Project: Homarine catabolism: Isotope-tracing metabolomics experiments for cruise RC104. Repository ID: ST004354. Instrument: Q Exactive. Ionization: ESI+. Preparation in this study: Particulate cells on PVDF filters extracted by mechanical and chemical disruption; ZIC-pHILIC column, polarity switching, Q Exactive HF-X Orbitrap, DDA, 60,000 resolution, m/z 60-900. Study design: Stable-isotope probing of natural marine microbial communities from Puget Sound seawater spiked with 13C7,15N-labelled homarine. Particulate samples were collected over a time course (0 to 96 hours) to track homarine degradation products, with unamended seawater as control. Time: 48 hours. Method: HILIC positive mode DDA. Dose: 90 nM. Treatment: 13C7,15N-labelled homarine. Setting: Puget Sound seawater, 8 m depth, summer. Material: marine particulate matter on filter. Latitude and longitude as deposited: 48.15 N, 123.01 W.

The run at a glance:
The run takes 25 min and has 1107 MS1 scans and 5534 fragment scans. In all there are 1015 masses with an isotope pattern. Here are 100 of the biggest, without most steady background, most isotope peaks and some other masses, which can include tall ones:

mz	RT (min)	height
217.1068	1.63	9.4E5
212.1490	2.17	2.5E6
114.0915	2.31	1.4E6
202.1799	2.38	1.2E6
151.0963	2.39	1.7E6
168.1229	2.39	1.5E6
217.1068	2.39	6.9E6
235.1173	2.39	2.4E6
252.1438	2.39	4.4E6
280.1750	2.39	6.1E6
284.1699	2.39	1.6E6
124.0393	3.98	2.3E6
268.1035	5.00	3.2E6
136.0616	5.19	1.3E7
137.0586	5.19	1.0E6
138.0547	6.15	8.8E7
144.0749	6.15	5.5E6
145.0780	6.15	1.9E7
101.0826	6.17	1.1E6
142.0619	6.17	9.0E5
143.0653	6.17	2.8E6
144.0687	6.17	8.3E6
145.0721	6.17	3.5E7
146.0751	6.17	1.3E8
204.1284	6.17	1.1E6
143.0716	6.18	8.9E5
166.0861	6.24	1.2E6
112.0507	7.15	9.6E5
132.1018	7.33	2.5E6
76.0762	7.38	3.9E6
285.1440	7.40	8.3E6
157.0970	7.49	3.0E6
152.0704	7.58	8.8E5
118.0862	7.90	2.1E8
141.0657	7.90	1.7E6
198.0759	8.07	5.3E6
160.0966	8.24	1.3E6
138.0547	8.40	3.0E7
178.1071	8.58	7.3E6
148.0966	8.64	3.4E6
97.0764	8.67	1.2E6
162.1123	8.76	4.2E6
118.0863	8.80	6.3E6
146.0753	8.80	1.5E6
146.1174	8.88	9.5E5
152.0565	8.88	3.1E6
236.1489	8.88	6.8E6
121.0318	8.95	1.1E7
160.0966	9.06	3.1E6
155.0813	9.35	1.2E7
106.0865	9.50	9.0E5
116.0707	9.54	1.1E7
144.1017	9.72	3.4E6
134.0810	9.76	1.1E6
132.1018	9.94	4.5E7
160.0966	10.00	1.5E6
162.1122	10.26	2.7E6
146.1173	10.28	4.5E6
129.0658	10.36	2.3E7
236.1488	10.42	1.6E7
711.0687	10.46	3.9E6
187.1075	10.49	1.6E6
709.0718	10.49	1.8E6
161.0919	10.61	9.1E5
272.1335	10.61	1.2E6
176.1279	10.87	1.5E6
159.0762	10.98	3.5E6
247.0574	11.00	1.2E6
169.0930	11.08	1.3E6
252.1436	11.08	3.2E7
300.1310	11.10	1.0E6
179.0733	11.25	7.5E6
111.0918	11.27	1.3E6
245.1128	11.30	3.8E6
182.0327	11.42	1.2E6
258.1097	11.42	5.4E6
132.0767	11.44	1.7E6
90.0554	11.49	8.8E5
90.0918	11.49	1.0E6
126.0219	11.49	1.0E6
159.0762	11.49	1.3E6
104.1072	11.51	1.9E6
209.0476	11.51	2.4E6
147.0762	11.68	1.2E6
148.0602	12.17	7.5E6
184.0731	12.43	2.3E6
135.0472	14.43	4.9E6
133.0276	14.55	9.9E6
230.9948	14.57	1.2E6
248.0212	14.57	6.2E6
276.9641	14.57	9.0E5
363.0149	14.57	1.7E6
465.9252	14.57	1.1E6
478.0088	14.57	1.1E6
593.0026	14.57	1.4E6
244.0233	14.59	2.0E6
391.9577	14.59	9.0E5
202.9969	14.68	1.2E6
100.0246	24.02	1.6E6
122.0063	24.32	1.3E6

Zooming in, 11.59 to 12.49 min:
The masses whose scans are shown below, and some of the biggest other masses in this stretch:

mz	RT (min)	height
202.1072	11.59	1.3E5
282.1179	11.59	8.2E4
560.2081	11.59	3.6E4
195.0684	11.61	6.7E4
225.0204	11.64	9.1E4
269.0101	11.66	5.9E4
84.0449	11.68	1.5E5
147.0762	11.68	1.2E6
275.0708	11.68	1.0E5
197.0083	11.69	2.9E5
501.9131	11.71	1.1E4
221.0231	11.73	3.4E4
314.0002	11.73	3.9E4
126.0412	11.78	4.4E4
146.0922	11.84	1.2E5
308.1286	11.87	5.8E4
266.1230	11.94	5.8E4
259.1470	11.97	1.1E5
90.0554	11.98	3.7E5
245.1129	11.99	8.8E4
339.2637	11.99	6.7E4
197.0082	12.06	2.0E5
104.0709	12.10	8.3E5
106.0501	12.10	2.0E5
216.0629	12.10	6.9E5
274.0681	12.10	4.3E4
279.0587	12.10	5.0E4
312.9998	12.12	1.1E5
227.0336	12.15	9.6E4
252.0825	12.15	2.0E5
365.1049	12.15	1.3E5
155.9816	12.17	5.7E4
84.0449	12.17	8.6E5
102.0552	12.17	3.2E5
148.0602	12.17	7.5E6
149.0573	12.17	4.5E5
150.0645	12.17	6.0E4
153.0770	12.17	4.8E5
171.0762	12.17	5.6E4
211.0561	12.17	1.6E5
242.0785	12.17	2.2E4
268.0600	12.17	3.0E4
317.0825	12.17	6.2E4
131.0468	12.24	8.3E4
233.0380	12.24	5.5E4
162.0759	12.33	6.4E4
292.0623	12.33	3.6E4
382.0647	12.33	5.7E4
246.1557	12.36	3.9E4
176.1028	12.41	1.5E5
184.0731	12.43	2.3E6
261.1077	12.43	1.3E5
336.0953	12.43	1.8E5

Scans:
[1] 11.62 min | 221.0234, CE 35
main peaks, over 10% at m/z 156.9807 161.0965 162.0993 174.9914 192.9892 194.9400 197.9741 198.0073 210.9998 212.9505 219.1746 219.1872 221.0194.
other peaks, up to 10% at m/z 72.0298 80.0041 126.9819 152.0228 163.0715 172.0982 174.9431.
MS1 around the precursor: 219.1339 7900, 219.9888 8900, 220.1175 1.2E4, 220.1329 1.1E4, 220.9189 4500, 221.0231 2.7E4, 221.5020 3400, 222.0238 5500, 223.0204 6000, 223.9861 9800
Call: Reads as inorganic or metal-containing ion. Confidence 0.80.

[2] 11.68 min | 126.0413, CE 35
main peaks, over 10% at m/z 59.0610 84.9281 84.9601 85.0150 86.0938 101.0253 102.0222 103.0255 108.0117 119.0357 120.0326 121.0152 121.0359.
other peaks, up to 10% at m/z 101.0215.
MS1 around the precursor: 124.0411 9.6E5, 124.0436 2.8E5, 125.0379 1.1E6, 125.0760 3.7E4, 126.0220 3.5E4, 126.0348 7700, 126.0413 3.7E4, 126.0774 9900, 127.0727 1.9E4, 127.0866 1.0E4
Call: Fragments with one fitting formula: 59.0610 C2H7N2+. No formula scored well. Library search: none. The spectrum may be mixed.

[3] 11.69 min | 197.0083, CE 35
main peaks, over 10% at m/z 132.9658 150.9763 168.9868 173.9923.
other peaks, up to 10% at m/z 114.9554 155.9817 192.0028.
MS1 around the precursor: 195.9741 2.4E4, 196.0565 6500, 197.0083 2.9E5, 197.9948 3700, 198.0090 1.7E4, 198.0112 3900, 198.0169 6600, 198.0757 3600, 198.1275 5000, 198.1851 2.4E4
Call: Reads as inorganic or metal-containing ion. Confidence 0.80.

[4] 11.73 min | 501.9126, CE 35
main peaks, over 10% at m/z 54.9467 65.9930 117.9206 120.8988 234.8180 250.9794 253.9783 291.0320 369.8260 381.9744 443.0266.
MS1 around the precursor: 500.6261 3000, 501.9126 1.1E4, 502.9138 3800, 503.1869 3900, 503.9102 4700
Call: Reads as inorganic or metal-containing ion. Confidence 0.65.

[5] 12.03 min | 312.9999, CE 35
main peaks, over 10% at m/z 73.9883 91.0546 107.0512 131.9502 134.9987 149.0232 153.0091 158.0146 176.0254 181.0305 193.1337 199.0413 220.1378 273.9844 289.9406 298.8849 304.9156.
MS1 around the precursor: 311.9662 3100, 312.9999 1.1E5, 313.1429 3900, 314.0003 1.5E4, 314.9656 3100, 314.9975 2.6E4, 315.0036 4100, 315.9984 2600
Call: Fragments with one fitting formula: 149.0232 C8H5O3+, 91.0546 C7H7+. No formula scored well. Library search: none.

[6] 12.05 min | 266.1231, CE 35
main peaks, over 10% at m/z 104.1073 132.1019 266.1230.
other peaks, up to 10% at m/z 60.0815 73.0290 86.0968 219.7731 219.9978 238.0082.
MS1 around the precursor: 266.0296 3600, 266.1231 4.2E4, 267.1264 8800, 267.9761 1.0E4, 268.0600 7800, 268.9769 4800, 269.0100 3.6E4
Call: Ion C10H20NO7+, likely [M]+ of C10H20NO7; structure open. Confidence 0.93.
Fragment ions: 266.1230 C10H20NO7+ (precursor); 132.1019 C6H14NO2+ loss of C4H6O5; 104.1073 C5H14NO+ loss of C5H6O6; 86.0968 C5H12N+ loss of C5H8O7; 73.0290 C3H5O2+ loss of C7H15NO5; 60.0815 C3H10N+
Structure candidates for C10H20NO7 [M]+, most likely first: C[N+](C)(C)CCOC(=O)C(O)C(O)C(O)C(=O)O (in silico) (21%); other (79%)

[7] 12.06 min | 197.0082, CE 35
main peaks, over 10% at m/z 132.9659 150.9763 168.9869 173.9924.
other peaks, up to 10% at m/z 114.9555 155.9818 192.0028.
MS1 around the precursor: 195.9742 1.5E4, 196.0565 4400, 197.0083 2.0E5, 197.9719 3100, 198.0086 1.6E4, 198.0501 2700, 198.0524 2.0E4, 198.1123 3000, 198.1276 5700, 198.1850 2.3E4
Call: Reads as inorganic or metal-containing ion. Confidence 0.80.

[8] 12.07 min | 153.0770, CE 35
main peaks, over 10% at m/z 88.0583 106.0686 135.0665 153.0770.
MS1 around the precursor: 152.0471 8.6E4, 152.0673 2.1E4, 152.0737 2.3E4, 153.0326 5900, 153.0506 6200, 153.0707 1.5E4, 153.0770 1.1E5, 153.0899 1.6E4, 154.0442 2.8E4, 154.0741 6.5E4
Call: Mass differences fit H2O to 135.0665. Fragments with one fitting formula: 135.0665 C6H7N4+. No formula scored well. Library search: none.

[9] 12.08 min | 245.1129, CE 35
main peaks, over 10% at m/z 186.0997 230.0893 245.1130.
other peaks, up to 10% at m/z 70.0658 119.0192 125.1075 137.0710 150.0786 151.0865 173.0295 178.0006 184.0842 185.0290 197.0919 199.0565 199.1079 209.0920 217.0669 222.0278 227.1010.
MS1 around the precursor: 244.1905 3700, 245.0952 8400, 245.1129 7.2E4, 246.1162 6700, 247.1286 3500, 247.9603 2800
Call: Likely Palythine, COC1=C(NCC(=O)O)CC(O)(CO)CC1=N (C10H16N2O5, [M+H]+). Confidence 0.77. Class: Carboxylic acids and derivatives.
Fragment ions: 245.1130 C10H17N2O5+ (precursor); 230.0893 C9H14N2O5+•; 209.0920 C10H13N2O3+ loss of 2 H2O; 199.1079 C9H15N2O3+ loss of CH2O2; 197.0919 C9H13N2O3+ loss of CH4O2; 151.0865 C8H11N2O+ loss of C2H6O4; 137.0710 C7H9N2O+ loss of C3H8O4
Structure candidates for C10H16N2O5 [M+H]+, most likely first: Palythine, COC1=C(NCC(=O)O)CC(O)(CO)CC1=N (77%); other (23%)

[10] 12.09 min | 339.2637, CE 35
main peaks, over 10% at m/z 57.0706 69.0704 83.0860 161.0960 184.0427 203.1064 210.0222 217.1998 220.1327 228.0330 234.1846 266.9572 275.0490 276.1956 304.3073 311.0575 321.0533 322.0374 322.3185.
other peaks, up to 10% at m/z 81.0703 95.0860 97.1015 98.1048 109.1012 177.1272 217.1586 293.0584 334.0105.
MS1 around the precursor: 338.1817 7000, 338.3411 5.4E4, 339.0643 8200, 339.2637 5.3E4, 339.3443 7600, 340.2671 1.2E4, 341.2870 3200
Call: Fragments with one fitting formula: 109.1012 C8H13+, 97.1015 C7H13+, 95.0860 C7H11+, 83.0860 C6H11+, 81.0703 C6H9+, 69.0704 C5H9+. No formula scored well. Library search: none.

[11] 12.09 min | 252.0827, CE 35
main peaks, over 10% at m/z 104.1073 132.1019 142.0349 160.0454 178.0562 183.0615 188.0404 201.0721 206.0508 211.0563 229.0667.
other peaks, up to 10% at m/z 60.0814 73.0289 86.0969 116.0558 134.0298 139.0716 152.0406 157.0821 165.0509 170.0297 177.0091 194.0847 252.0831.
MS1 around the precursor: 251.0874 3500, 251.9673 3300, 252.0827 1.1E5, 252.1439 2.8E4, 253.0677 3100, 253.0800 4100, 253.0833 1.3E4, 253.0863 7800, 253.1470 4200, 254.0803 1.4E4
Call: Fragments with one fitting formula: 132.1019 C6H14NO2+. No formula scored well. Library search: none.

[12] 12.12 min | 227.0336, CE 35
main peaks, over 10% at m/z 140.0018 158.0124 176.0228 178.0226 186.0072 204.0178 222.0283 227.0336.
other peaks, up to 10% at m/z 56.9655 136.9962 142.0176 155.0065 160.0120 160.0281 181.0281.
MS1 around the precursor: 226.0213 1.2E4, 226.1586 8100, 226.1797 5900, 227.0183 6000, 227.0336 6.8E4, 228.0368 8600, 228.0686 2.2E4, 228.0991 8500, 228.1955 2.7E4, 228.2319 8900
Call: Reads as metal adduct ion. Confidence 0.84.

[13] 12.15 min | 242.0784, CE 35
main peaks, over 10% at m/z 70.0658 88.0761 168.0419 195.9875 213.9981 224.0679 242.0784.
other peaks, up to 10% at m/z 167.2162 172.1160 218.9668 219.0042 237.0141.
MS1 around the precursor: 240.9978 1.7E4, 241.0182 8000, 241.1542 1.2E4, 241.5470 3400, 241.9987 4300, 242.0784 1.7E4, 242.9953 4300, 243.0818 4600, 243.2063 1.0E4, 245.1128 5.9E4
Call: Mass differences fit H2O to 224.0679. Fragments with one fitting formula: 88.0761 C4H10NO+, 70.0658 C4H8N+. No formula scored well. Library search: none.

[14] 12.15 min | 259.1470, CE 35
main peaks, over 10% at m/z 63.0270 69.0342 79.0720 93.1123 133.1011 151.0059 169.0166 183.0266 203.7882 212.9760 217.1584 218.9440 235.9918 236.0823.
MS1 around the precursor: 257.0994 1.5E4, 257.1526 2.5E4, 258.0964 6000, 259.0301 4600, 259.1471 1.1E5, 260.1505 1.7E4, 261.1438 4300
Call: Fragments with one fitting formula: 133.1011 C10H13+, 69.0342 C4H5O+. No formula scored well. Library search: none.

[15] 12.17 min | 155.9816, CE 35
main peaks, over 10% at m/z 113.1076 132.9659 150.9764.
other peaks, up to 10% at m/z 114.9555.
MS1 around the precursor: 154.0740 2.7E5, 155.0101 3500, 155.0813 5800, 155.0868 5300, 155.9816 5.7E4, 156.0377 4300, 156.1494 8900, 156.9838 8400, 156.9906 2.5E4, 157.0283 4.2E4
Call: Reads as inorganic or metal-containing ion. Confidence 0.80.

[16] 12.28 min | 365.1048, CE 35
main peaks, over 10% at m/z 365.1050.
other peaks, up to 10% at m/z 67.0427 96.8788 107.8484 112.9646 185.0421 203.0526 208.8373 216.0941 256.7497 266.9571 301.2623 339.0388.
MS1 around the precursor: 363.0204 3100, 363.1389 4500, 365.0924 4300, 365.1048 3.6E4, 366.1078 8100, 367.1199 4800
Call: Ion C12H22NaO11+, likely [M+Na]+ of C12H22O11; structure open. Confidence 0.79.
Fragment ions: 365.1050 C12H22NaO11+ (precursor); 203.0526 C6H12NaO6+ loss of C6H10O5; 185.0421 C6H10NaO5+ loss of C6H12O6

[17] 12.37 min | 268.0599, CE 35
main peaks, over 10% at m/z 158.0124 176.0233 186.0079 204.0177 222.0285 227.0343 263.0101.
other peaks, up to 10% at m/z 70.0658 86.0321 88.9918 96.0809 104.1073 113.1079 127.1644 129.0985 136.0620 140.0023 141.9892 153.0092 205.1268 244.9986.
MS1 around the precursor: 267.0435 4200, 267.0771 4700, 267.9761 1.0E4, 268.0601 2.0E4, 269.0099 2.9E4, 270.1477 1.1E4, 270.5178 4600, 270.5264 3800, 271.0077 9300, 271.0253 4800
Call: Fragments with one fitting formula: 136.0620 C5H6N5+, 113.1079 C6H13N2+, 104.1073 C5H14NO+, 96.0809 C6H10N+. No formula scored well. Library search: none.

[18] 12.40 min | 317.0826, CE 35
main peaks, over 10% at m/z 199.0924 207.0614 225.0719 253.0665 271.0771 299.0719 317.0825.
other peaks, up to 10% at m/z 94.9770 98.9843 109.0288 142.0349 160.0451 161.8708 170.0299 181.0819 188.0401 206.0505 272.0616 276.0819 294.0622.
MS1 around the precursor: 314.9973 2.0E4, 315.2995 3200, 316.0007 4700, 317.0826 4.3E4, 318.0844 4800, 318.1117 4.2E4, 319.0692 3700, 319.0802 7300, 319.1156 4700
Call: Mass differences fit H2O to 299.0719, CH2O2 to 271.0771, CH2O2 + H2O to 253.0665, C5H7NO3 to 188.0401. No formula scored well. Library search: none.

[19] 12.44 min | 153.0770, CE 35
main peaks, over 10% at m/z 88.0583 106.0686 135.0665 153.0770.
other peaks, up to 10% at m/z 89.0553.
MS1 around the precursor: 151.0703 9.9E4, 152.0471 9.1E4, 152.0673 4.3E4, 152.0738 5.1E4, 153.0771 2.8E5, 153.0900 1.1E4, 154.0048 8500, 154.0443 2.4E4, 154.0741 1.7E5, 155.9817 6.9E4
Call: Mass differences fit H2O to 135.0665. Fragments with one fitting formula: 135.0665 C6H7N4+. No formula scored well. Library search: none.

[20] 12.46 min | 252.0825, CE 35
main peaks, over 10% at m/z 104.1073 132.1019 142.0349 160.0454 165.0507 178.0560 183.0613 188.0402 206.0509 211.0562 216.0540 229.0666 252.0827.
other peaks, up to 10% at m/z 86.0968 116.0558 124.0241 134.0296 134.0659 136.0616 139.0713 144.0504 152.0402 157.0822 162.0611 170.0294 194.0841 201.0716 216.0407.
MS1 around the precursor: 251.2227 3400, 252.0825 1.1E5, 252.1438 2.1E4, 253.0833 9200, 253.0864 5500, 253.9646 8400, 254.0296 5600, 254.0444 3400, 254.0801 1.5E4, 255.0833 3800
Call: Fragments with one fitting formula: 136.0616 C5H6N5+, 132.1019 C6H14NO2+. No formula scored well. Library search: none.

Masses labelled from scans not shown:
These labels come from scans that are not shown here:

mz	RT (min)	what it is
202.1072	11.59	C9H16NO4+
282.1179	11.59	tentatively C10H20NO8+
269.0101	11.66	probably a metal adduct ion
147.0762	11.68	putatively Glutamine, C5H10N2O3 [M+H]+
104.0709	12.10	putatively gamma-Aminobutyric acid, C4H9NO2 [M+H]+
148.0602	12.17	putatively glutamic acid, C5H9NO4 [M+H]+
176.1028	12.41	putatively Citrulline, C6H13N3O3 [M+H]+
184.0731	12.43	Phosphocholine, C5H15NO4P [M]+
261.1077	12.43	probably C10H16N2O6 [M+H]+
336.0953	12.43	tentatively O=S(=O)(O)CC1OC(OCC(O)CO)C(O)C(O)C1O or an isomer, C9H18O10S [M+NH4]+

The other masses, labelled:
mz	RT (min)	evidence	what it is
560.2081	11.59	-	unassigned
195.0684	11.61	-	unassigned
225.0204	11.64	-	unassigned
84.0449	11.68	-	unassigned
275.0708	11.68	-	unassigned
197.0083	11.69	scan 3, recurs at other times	probably an inorganic or metal-containing ion (perhaps background, or a peak's tail)
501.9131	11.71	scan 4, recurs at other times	probably an inorganic or metal-containing ion (perhaps background, or a peak's tail)
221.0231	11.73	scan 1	probably an inorganic or metal-containing ion
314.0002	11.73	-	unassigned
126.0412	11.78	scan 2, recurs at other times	unassigned (perhaps background, or a peak's tail)
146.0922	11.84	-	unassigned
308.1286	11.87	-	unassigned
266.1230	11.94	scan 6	probably C10H20NO7 [M]+
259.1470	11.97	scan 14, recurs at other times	unassigned (perhaps background, or a peak's tail)
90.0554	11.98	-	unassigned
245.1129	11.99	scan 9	likely Palythine, C10H16N2O5 [M+H]+
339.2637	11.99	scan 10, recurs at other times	unassigned (perhaps background, or a peak's tail)
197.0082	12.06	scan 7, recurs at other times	probably an inorganic or metal-containing ion (perhaps background, or a peak's tail)
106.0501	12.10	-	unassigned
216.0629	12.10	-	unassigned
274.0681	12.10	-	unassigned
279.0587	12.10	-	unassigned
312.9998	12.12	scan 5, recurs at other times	unassigned (perhaps background, or a peak's tail)
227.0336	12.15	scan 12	probably a metal adduct ion
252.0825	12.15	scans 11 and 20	unassigned
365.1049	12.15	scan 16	probably C12H22O11 [M+Na]+
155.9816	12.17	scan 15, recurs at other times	probably an inorganic or metal-containing ion (perhaps background, or a peak's tail)
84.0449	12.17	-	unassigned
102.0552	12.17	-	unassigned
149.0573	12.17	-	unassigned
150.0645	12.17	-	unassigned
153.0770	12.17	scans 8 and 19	unassigned
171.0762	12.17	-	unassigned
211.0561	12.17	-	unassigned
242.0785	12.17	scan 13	unassigned
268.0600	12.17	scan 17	unassigned
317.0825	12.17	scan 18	unassigned
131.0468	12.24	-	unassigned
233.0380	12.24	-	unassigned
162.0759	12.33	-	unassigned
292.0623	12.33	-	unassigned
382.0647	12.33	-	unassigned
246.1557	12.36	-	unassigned